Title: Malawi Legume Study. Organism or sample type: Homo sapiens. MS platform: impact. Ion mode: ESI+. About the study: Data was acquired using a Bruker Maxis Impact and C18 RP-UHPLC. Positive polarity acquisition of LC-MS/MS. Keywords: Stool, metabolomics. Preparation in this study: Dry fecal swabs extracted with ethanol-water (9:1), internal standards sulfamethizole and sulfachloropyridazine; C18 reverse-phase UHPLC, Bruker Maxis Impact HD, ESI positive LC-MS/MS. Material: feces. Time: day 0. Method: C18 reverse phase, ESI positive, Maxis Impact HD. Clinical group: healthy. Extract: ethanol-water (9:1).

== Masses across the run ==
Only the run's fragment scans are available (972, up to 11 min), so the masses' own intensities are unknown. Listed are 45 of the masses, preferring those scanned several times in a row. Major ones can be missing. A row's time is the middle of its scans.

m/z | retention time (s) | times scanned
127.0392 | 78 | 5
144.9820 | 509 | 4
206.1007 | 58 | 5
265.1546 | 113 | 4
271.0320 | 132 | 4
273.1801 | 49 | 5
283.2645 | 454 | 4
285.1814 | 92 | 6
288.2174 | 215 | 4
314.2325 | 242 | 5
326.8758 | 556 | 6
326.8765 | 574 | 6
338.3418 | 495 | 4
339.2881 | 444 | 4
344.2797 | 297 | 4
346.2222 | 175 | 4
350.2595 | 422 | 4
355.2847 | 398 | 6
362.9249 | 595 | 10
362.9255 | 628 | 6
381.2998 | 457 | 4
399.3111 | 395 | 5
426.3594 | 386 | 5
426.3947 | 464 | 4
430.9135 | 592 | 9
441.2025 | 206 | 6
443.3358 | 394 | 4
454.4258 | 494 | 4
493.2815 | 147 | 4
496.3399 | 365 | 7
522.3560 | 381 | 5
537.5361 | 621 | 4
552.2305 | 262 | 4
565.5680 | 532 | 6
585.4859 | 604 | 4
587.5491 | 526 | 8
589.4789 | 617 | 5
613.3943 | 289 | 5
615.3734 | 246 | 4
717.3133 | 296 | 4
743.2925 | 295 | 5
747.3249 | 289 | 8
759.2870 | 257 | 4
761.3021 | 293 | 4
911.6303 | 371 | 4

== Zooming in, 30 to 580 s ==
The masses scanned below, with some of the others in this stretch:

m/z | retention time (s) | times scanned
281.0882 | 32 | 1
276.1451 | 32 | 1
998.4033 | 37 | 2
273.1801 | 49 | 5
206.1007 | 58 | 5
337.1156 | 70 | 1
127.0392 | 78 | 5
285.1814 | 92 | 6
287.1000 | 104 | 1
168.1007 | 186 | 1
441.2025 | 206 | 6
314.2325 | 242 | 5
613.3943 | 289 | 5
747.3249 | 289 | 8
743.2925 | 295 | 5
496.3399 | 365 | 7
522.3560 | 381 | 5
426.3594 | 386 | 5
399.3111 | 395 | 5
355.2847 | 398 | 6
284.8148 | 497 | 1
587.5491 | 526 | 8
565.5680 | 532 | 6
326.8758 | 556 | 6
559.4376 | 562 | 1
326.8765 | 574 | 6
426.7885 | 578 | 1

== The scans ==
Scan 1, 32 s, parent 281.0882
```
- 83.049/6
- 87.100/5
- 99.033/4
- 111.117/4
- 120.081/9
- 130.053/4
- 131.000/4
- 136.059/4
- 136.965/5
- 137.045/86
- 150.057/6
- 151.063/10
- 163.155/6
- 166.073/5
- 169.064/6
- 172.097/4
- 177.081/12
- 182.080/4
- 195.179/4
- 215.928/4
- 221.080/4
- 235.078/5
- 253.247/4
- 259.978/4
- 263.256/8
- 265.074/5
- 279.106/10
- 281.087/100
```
By mass alone: 120.081 C8H10N+.

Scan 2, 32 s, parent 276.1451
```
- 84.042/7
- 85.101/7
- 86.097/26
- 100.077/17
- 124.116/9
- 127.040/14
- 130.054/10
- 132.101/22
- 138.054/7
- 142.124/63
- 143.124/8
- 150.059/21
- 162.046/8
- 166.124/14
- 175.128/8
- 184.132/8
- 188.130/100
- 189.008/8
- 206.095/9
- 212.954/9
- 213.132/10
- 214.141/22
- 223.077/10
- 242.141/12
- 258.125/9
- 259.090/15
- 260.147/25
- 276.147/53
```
Ion formula probably C12H22NO6+. This scan alone may not settle the call.
Peak assignments:
  276.147 C12H22NO6+ precursor
  188.130 C9H18NO3+ (loss of C3H4O3)
  184.132 C10H18NO2+ (loss of C2H4O4)
  142.124 C8H16NO+ (loss of C4H6O5)
  132.101 C6H14NO2+ (loss of C6H8O4)
  100.077 C5H10NO+ (loss of C7H12O5)
  86.097 C5H12N+ (loss of C7H10O6)
  85.101 C6H13+ (loss of C6H9NO6)

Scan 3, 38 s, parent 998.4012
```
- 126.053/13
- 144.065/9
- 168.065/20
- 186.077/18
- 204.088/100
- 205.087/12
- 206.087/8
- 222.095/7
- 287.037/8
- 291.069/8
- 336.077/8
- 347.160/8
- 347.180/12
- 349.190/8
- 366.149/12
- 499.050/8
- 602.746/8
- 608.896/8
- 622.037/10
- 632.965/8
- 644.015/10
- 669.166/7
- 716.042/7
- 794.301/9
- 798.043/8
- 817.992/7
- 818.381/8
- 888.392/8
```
By mass alone: 144.065 C6H10NO3+.

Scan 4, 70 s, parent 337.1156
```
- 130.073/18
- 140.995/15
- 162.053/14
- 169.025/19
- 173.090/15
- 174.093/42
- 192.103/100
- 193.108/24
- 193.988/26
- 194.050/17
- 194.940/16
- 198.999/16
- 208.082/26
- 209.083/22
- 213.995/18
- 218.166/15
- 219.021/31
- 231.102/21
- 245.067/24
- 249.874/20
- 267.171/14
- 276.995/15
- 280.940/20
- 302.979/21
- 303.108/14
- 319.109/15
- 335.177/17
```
Candidate ion formulas, none certain: C14H17N4O6+ 0.08.

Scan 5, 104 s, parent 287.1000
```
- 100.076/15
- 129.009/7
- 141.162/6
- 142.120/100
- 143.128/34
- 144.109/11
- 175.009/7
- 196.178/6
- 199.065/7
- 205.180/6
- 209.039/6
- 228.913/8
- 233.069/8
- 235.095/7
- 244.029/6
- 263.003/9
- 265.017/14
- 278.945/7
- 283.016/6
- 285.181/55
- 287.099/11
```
The ion is C13H16N2NaO4+. Another ion of the same compound would help confirm this. Some main peaks are unassigned, so the spectrum may be mixed.

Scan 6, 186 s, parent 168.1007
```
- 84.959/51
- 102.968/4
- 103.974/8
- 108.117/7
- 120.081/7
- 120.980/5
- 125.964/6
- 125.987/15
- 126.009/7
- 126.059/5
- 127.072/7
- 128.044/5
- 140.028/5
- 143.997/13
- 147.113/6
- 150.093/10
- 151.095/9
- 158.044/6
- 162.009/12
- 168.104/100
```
By mass alone: 120.081 C8H10N+.

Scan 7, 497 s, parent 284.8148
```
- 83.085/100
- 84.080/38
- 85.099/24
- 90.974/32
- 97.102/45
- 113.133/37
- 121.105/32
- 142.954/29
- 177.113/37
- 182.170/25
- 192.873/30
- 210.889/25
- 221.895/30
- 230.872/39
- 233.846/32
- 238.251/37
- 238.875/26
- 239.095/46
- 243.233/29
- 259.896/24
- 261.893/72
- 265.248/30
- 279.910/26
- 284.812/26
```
By mass alone: 84.080 C5H10N+, 83.085 C6H11+. Commonly read as 84.080 (lysine or pipecolate immonium), though other structures fit.

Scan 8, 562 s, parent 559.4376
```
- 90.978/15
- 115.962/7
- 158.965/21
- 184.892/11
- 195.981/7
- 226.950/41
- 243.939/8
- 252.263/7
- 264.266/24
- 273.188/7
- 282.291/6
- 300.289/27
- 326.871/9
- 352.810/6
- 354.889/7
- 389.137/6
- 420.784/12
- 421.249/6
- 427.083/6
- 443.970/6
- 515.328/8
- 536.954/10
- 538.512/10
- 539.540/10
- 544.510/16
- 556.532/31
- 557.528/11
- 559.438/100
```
Ion formula probably C35H59O5+. This scan alone may not settle the call. Some main peaks are unassigned, so the spectrum may be mixed.

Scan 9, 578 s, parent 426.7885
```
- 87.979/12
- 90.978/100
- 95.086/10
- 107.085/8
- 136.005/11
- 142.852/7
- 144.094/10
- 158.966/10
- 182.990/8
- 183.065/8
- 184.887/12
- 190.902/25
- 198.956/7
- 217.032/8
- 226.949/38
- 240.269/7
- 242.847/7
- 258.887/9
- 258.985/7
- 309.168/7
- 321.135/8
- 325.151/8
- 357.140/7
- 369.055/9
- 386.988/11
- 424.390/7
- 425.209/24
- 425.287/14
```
By mass alone: 107.085 C8H11+, 95.086 C7H11+.

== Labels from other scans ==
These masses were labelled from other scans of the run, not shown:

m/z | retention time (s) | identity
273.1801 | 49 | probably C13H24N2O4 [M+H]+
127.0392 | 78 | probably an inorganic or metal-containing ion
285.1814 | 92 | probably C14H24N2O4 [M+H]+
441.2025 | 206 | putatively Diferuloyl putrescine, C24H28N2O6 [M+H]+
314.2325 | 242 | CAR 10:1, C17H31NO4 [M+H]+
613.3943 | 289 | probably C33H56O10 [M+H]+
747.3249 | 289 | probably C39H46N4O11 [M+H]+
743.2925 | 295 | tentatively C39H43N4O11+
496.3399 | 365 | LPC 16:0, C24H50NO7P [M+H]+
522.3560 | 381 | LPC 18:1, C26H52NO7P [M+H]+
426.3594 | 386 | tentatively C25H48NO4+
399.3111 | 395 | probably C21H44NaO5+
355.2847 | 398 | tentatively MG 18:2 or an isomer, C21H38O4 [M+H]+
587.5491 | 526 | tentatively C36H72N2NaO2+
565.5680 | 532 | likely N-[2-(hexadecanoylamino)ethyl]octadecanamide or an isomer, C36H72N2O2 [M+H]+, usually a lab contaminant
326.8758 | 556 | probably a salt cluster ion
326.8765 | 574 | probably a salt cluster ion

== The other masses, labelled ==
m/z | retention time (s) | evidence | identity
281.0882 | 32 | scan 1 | no label
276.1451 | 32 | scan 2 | tentatively C12H22NO6+
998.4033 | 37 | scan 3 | no label
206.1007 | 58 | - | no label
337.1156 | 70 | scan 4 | no label
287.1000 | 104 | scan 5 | probably C13H16N2NaO4+ (the spectrum may be mixed)
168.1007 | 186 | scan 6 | no label
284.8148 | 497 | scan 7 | no label
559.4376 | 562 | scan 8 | tentatively C35H59O5+ (the spectrum may be mixed)
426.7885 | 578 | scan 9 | no label